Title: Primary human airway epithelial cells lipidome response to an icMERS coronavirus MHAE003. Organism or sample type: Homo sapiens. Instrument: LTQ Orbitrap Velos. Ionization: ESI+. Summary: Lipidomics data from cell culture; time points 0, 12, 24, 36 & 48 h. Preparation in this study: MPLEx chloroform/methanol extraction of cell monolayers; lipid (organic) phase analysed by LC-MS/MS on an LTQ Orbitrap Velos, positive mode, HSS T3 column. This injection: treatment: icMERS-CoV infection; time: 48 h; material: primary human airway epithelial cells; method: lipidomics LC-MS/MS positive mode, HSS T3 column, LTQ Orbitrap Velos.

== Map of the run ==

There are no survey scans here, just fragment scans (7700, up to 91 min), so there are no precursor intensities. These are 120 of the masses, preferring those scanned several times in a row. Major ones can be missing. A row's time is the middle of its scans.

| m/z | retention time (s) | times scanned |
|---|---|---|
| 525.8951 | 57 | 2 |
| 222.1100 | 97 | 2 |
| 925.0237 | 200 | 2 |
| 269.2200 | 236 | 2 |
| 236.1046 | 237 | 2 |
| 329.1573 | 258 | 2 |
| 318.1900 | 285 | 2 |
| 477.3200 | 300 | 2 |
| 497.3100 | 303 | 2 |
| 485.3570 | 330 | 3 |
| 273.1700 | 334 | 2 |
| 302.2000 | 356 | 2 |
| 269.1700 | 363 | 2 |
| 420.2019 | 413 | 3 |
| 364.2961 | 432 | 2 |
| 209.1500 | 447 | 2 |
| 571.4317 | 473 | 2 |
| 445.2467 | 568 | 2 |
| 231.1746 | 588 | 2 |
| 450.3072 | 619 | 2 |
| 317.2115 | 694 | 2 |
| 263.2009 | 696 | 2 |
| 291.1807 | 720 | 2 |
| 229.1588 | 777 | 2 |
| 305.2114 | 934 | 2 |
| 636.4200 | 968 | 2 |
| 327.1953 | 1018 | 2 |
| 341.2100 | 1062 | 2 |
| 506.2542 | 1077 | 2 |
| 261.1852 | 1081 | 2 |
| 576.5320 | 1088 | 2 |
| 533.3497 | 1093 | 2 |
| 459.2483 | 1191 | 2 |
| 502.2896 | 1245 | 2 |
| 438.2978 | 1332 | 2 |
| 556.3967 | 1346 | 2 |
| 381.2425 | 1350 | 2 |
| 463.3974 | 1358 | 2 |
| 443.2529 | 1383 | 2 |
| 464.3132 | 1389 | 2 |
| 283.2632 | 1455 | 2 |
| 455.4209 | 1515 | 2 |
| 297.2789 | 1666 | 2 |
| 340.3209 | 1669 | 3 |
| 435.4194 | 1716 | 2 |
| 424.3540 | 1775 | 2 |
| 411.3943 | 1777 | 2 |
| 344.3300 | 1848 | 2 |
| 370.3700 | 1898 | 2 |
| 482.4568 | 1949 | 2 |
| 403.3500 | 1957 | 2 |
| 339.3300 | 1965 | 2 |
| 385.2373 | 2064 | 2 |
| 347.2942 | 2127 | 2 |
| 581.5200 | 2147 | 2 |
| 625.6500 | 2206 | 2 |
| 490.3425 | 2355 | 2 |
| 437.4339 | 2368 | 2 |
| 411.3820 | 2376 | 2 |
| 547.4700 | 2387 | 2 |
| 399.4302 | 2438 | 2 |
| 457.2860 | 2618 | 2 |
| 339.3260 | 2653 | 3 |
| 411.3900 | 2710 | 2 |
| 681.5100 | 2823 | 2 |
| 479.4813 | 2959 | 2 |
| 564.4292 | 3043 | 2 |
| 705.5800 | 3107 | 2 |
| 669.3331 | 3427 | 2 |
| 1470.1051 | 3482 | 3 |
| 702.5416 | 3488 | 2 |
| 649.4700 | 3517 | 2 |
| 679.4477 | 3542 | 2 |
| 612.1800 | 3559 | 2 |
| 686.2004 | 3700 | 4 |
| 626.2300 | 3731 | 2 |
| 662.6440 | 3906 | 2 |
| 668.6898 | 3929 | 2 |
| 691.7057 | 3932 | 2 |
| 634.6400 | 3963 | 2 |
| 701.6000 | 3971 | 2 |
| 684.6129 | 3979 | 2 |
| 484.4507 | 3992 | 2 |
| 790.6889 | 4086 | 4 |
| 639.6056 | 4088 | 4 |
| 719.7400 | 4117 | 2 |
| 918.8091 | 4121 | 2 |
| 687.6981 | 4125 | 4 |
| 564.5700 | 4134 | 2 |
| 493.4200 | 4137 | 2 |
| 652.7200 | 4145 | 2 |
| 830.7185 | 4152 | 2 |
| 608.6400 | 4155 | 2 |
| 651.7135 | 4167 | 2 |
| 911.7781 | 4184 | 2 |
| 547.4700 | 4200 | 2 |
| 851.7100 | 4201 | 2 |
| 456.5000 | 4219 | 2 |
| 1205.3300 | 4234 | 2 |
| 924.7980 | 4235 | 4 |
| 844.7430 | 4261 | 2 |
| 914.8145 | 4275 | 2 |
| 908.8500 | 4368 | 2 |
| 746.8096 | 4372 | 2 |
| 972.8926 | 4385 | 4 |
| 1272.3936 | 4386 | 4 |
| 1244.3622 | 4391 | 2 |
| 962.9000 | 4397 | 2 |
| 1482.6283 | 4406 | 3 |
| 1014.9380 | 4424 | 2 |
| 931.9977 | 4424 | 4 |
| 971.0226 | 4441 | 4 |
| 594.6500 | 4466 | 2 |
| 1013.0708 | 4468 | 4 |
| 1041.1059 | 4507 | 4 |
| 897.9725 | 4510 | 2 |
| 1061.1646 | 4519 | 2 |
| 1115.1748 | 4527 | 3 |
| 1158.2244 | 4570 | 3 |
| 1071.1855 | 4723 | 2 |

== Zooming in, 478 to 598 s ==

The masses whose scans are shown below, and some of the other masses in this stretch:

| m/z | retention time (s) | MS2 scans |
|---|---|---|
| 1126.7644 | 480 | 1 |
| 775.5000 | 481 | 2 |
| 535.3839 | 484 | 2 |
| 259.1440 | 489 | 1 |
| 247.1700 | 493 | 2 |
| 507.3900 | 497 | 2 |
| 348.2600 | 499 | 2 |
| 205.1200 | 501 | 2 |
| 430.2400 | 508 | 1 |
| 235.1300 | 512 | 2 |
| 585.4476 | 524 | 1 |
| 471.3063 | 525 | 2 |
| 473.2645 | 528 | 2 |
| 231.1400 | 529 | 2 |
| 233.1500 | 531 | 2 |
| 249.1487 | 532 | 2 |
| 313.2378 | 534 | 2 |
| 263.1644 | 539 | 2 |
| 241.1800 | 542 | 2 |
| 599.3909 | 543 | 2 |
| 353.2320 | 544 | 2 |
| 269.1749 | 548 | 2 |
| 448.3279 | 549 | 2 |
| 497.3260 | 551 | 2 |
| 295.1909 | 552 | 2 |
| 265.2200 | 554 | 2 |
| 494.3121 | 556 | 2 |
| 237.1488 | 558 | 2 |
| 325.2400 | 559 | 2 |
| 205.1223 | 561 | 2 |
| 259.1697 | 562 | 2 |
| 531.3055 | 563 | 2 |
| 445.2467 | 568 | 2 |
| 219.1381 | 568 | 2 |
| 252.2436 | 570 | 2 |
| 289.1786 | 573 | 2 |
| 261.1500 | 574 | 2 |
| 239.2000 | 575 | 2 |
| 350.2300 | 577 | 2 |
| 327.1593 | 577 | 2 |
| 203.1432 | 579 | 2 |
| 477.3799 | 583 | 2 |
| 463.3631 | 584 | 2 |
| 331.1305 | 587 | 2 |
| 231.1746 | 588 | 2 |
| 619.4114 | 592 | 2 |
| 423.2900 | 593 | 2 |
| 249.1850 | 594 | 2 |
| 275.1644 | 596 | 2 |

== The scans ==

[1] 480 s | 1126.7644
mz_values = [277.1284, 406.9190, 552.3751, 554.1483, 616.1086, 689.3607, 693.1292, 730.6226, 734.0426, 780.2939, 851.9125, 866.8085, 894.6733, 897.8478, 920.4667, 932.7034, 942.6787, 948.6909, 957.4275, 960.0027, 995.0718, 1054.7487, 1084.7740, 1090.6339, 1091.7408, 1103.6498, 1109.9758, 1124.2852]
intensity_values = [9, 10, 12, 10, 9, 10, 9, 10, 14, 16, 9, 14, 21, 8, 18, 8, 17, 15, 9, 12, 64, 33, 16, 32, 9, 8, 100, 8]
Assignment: Ion formula probably C52H100N15O12+. This scan alone may not settle the call. Some main peaks are unassigned, so the spectrum may be mixed.

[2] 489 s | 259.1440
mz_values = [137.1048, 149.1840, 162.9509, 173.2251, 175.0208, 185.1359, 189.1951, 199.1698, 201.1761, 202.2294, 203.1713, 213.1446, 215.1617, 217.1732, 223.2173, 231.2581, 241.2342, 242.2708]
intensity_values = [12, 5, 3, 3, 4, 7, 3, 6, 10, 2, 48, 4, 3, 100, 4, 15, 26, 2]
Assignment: Composition C15H19N2O2+; not identified further. This scan alone may not settle the call. Some main peaks are unassigned, so the spectrum may be mixed.

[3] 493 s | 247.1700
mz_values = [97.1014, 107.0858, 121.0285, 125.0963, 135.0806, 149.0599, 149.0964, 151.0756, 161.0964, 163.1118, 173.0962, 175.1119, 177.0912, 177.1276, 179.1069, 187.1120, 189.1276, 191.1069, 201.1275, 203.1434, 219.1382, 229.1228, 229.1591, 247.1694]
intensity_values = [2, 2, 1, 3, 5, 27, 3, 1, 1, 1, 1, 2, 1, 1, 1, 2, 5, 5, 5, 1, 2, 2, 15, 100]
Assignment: C16H23O2+; most likely C16H22O2 as [M+H]+. No structure assigned. Estimated probability 0.90.
Peaks: 247.1694: precursor; 229.1591: C16H21O+; 219.1382: C14H19O2+; 201.1275: C14H17O+; 191.1069: C12H15O2+; 189.1276: C13H17O+; 187.1120: C13H15O+; 179.1069: C11H15O2+; 177.0912: C11H13O2+; 175.1119: C12H15O+; 173.0962: C12H13O+; 149.0964: C10H13O+; 149.0599: C9H9O2+; 135.0806: C9H11O+; 125.0963: C8H13O+; 107.0858: C8H11+; 97.1014: C7H13+

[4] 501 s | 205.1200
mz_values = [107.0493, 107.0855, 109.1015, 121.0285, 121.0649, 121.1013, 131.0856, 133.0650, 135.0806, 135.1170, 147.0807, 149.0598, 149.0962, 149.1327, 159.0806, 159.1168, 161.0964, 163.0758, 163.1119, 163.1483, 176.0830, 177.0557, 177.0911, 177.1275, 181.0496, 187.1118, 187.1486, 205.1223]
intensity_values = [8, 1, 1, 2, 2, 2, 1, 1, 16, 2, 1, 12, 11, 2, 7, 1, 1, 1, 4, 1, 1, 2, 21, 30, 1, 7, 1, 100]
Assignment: C13H17O2+; most likely C13H16O2 as [M+H]+. No structure assigned. Estimated probability 0.80.
Peaks: 205.1223: precursor; 187.1118: C13H15O+; 177.1275: C12H17O+; 177.0911: C11H13O2+; 163.1119: C11H15O+; 159.1168: C12H15+; 159.0806: C11H11O+; 149.1327: C11H17+; 149.0962: C10H13O+; 149.0598: C9H9O2+; 135.1170: C10H15+; 135.0806: C9H11O+; 121.1013: C9H13+; 121.0649: C8H9O+; 121.0285: C7H5O2+; 109.1015: C8H13+; 107.0493: C7H7O+

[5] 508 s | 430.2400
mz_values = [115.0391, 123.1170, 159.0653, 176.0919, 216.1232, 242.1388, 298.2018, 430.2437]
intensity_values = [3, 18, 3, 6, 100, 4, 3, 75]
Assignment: [M+H]+ of C21H35NO8, probably COC(=O)CCC(=O)OCCN1C(C)(C)CC(OC(=O)CCC(=O)OC)CC1(C)C. Estimated probability 0.76.
Chance of each structure for C21H35NO8 [M+H]+: 76% COC(=O)CCC(=O)OCCN1C(C)(C)CC(OC(=O)CCC(=O)OC)CC1(C)C; 24% not listed
Peaks: 430.2437: precursor; 242.1388: C12H20NO4+; 216.1232: C10H18NO4+; 176.0919: C7H14NO4+; 123.1170: C9H15+

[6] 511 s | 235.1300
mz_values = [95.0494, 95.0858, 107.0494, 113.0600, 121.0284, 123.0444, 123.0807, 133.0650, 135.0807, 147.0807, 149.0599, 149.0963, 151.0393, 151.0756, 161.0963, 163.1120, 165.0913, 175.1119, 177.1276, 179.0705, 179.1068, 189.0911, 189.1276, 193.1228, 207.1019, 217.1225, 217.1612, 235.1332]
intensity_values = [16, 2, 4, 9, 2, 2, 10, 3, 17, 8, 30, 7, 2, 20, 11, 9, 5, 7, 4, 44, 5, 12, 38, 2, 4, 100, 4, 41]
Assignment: C14H19O3+; most likely C14H18O3 as [M+H]+. No structure assigned. Estimated probability 0.83.
Peaks: 235.1332: precursor; 217.1225: C14H17O2+; 189.1276: C13H17O+; 189.0911: C12H13O2+; 179.1068: C11H15O2+; 179.0705: C10H11O3+; 175.1119: C12H15O+; 165.0913: C10H13O2+; 163.1120: C11H15O+; 161.0963: C11H13O+; 151.0756: C9H11O2+; 149.0963: C10H13O+; 149.0599: C9H9O2+; 147.0807: C10H11O+; 135.0807: C9H11O+; 123.0807: C8H11O+; 113.0600: C6H9O2+; 95.0494: C6H7O+

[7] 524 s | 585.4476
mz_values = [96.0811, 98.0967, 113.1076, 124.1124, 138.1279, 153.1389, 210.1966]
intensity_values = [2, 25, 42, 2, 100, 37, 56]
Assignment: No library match. Ranked ion formulas (unconfirmed): C32H61N2O7+ 0.12. By mass alone: 153.1389 C9H17N2+, 138.1279 C9H16N+, 113.1076 C6H13N2+, 98.0967 C6H12N+.

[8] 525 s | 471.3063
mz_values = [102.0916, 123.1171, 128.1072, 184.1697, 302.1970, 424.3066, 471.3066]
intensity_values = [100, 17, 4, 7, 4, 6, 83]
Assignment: C24H43N2O7+; most likely C24H42N2O7 as [M+H]+. No structure assigned. Estimated probability 0.79.
Peaks: 471.3066: precursor; 184.1697: C11H22NO+; 128.1072: C7H14NO+; 123.1171: C9H15+; 102.0916: C5H12NO+

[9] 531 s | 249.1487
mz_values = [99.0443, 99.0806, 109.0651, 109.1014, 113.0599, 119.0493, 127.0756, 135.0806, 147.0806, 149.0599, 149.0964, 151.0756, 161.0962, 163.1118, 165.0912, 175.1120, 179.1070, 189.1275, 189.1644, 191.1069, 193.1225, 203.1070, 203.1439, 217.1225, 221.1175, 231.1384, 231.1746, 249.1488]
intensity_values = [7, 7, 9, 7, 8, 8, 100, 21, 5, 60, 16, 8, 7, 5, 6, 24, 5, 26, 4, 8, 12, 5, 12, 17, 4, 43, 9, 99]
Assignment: Composition C15H21O3+; not identified further. Estimated probability 0.92.
Peaks: 249.1488: precursor; 231.1384: C15H19O2+; 221.1175: C13H17O3+; 217.1225: C14H17O2+; 203.1439: C14H19O+; 203.1070: C13H15O2+; 193.1225: C12H17O2+; 191.1069: C12H15O2+; 189.1275: C13H17O+; 179.1070: C11H15O2+; 175.1120: C12H15O+; 165.0912: C10H13O2+; 163.1118: C11H15O+; 161.0962: C11H13O+; 151.0756: C9H11O2+; 149.0964: C10H13O+; 149.0599: C9H9O2+; 147.0806: C10H11O+; 135.0806: C9H11O+; 127.0756: C7H11O2+; 119.0493: C8H7O+; 113.0599: C6H9O2+; 109.1014: C8H13+; 109.0651: C7H9O+; 99.0806: C6H11O+; 99.0443: C5H7O2+

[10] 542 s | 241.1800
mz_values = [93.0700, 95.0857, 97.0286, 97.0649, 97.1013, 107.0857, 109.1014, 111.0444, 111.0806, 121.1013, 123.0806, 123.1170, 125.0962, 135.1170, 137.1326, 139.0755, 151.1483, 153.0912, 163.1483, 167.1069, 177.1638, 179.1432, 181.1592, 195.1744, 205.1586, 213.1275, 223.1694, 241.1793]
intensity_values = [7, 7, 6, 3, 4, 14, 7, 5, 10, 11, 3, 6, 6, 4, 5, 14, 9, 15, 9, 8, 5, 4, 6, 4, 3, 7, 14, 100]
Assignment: Composition C14H25O3+; not identified further. Estimated probability 1.00.
Peaks: 241.1793: precursor; 223.1694: C14H23O2+; 205.1586: C14H21O+; 195.1744: C13H23O+; 181.1592: C12H21O+; 179.1432: C12H19O+; 177.1638: C13H21+; 167.1069: C10H15O2+; 163.1483: C12H19+; 153.0912: C9H13O2+; 151.1483: C11H19+; 139.0755: C8H11O2+; 137.1326: C10H17+; 135.1170: C10H15+; 125.0962: C8H13O+; 123.1170: C9H15+; 123.0806: C8H11O+; 121.1013: C9H13+; 111.0806: C7H11O+; 111.0444: C6H7O2+; 109.1014: C8H13+; 107.0857: C8H11+; 97.1013: C7H13+; 97.0649: C6H9O+; 97.0286: C5H5O2+; 95.0857: C7H11+; 93.0700: C7H9+

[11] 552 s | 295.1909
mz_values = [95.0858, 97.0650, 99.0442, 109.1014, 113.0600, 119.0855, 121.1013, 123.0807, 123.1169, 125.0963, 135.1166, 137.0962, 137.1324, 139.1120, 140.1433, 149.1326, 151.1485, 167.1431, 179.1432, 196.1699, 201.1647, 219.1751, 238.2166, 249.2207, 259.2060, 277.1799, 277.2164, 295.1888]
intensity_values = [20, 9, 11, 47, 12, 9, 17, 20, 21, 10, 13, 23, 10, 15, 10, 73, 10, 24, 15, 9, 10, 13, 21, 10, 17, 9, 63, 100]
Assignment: Composition C17H27O4+; not identified further. Estimated probability 0.98.
Peaks: 295.1888: precursor; 277.1799: C17H25O3+; 219.1751: C15H23O+; 201.1647: C15H21+; 179.1432: C12H19O+; 167.1431: C11H19O+; 151.1485: C11H19+; 149.1326: C11H17+; 139.1120: C9H15O+; 137.1324: C10H17+; 137.0962: C9H13O+; 135.1166: C10H15+; 125.0963: C8H13O+; 123.1169: C9H15+; 123.0807: C8H11O+; 121.1013: C9H13+; 119.0855: C9H11+; 113.0600: C6H9O2+; 109.1014: C8H13+; 99.0442: C5H7O2+; 97.0650: C6H9O+; 95.0858: C7H11+

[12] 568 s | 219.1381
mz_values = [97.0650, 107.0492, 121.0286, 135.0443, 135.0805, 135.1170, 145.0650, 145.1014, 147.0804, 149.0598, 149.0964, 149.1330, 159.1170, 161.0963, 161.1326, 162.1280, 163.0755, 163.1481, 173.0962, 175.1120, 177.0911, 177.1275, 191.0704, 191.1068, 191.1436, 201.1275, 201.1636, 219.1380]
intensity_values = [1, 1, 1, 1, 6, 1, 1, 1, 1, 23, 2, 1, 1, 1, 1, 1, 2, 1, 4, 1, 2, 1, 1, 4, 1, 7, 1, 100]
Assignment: Composition C14H19O2+; not identified further. Estimated probability 0.92.
Peaks: 219.1380: precursor; 201.1275: C14H17O+; 191.1436: C13H19O+; 191.1068: C12H15O2+; 177.1275: C12H17O+; 177.0911: C11H13O2+; 175.1120: C12H15O+; 173.0962: C12H13O+; 163.0755: C10H11O2+; 149.0964: C10H13O+; 149.0598: C9H9O2+; 147.0804: C10H11O+; 135.1170: C10H15+; 135.0805: C9H11O+; 121.0286: C7H5O2+; 97.0650: C6H9O+

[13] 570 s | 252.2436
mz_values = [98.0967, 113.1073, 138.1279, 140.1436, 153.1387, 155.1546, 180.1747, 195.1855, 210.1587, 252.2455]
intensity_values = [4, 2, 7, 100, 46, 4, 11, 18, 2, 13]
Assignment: C15H30N3+; most likely C15H29N3 as [M+H]+. No structure assigned. Estimated probability 0.98.
Peaks: 252.2455: precursor; 195.1855: C12H23N2+; 180.1747: C12H22N+; 153.1387: C9H17N2+; 140.1436: C9H18N+; 138.1279: C9H16N+; 98.0967: C6H12N+

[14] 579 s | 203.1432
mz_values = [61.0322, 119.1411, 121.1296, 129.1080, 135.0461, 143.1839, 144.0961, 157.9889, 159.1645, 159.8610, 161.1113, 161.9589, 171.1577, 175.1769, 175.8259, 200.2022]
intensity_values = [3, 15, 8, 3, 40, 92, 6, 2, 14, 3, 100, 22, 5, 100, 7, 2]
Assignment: Composition C14H19O+; not identified further. This scan alone may not settle the call. Some main peaks are unassigned, so the spectrum may be mixed.

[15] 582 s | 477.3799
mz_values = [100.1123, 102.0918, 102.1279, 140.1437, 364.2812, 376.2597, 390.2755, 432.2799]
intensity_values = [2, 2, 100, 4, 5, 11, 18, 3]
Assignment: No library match. Ranked ion formulas (unconfirmed): C27H49N4O3+ 0.39. By mass alone: 102.1279 C6H16N+.

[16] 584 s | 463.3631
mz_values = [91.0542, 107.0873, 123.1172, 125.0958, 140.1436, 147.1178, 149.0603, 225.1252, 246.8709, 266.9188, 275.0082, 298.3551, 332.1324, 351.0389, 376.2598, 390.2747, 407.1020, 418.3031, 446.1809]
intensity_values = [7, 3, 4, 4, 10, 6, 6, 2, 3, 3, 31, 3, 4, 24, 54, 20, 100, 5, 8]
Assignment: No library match. No formula scored well. By mass alone: 147.1178 C11H15+, 140.1436 C9H18N+, 91.0542 C7H7+.

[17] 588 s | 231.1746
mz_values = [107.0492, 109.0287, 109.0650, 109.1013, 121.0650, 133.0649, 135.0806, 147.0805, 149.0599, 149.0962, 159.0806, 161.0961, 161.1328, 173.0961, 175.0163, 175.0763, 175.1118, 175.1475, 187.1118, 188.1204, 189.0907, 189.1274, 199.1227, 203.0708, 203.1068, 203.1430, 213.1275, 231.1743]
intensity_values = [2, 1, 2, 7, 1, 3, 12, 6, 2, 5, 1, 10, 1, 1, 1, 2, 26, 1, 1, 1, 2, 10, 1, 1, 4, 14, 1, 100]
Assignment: Composition C16H23O+; not identified further. Estimated probability 0.99.
Peaks: 231.1743: precursor; 203.1430: C14H19O+; 189.1274: C13H17O+; 175.1118: C12H15O+; 161.0961: C11H13O+; 149.0962: C10H13O+; 147.0805: C10H11O+; 135.0806: C9H11O+; 133.0649: C9H9O+; 109.1013: C8H13+; 109.0650: C7H9O+; 107.0492: C7H7O+

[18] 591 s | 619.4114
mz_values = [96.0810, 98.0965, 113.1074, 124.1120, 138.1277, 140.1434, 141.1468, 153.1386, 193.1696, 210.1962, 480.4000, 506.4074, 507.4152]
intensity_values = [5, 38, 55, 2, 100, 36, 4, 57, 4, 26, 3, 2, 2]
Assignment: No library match. No formula scored well. By mass alone: 153.1386 C9H17N2+, 140.1434 C9H18N+, 138.1277 C9H16N+, 113.1074 C6H13N2+, 98.0965 C6H12N+.

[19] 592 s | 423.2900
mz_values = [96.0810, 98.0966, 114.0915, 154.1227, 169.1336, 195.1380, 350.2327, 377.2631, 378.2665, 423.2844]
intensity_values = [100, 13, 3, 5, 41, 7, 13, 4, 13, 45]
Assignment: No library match. No formula scored well. By mass alone: 98.0966 C6H12N+, 96.0810 C6H10N+.

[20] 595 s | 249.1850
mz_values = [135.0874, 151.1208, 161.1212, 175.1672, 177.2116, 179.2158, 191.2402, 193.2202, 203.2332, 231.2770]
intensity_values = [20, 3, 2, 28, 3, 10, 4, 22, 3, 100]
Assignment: Composition C16H25O2+; not identified further. This scan alone may not settle the call. Some main peaks are unassigned, so the spectrum may be mixed.

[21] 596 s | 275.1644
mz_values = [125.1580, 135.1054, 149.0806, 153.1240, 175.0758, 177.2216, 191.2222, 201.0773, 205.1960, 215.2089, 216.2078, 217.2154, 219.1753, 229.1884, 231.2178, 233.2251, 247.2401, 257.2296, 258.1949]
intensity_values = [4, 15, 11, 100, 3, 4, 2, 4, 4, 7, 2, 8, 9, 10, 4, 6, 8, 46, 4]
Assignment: Composition C17H23O3+; not identified further. This scan alone may not settle the call. Some main peaks are unassigned, so the spectrum may be mixed.

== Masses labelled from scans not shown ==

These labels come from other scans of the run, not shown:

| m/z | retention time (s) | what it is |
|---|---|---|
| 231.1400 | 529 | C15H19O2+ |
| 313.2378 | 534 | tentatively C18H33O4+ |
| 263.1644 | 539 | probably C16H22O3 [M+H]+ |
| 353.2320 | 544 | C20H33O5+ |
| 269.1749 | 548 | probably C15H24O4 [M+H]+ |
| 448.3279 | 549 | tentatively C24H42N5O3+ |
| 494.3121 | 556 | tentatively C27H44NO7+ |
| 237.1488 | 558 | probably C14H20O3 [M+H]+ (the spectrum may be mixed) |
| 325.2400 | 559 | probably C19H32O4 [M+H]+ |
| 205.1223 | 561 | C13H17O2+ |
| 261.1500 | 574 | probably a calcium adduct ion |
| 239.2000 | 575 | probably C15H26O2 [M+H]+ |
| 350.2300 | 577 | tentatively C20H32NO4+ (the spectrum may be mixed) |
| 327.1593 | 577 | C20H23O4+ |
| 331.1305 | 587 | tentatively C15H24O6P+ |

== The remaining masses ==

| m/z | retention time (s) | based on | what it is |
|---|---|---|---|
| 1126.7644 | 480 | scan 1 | tentatively C52H100N15O12+ (the spectrum may be mixed) |
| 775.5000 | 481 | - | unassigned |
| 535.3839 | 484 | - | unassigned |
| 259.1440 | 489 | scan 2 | probably C15H19N2O2+ (the spectrum may be mixed) |
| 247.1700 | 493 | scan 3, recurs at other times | probably C16H22O2 [M+H]+ (perhaps background, or a peak's tail) |
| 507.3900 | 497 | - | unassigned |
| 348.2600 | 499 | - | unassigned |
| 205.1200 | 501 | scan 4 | probably C13H16O2 [M+H]+ |
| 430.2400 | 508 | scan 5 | likely COC(=O)CCC(=O)OCCN1C(C)(C)CC(OC(=O)CCC(=O)OC)CC1(C)C, C21H35NO8 [M+H]+, usually a lab contaminant |
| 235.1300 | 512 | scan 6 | probably C14H18O3 [M+H]+ |
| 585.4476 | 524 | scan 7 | unassigned |
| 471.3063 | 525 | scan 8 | probably C24H42N2O7 [M+H]+ |
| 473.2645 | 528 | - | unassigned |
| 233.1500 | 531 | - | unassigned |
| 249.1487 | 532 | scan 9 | C15H21O3+ |
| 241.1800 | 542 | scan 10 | C14H25O3+ |
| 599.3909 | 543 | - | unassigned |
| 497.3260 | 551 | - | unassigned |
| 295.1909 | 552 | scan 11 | C17H27O4+ |
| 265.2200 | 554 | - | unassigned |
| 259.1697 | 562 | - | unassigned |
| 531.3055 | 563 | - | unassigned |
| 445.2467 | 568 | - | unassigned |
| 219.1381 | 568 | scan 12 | C14H19O2+ |
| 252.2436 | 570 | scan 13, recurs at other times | probably C15H29N3 [M+H]+ (perhaps background, or a peak's tail) |
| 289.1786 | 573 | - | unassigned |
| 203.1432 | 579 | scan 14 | probably C14H19O+ (the spectrum may be mixed) |
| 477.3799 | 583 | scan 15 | unassigned |
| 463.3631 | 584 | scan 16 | unassigned |
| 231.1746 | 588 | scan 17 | C16H23O+ |
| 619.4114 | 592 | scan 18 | unassigned |
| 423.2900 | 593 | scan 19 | unassigned |
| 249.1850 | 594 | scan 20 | probably C16H25O2+ (the spectrum may be mixed) |
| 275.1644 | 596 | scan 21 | probably C17H23O3+ (the spectrum may be mixed) |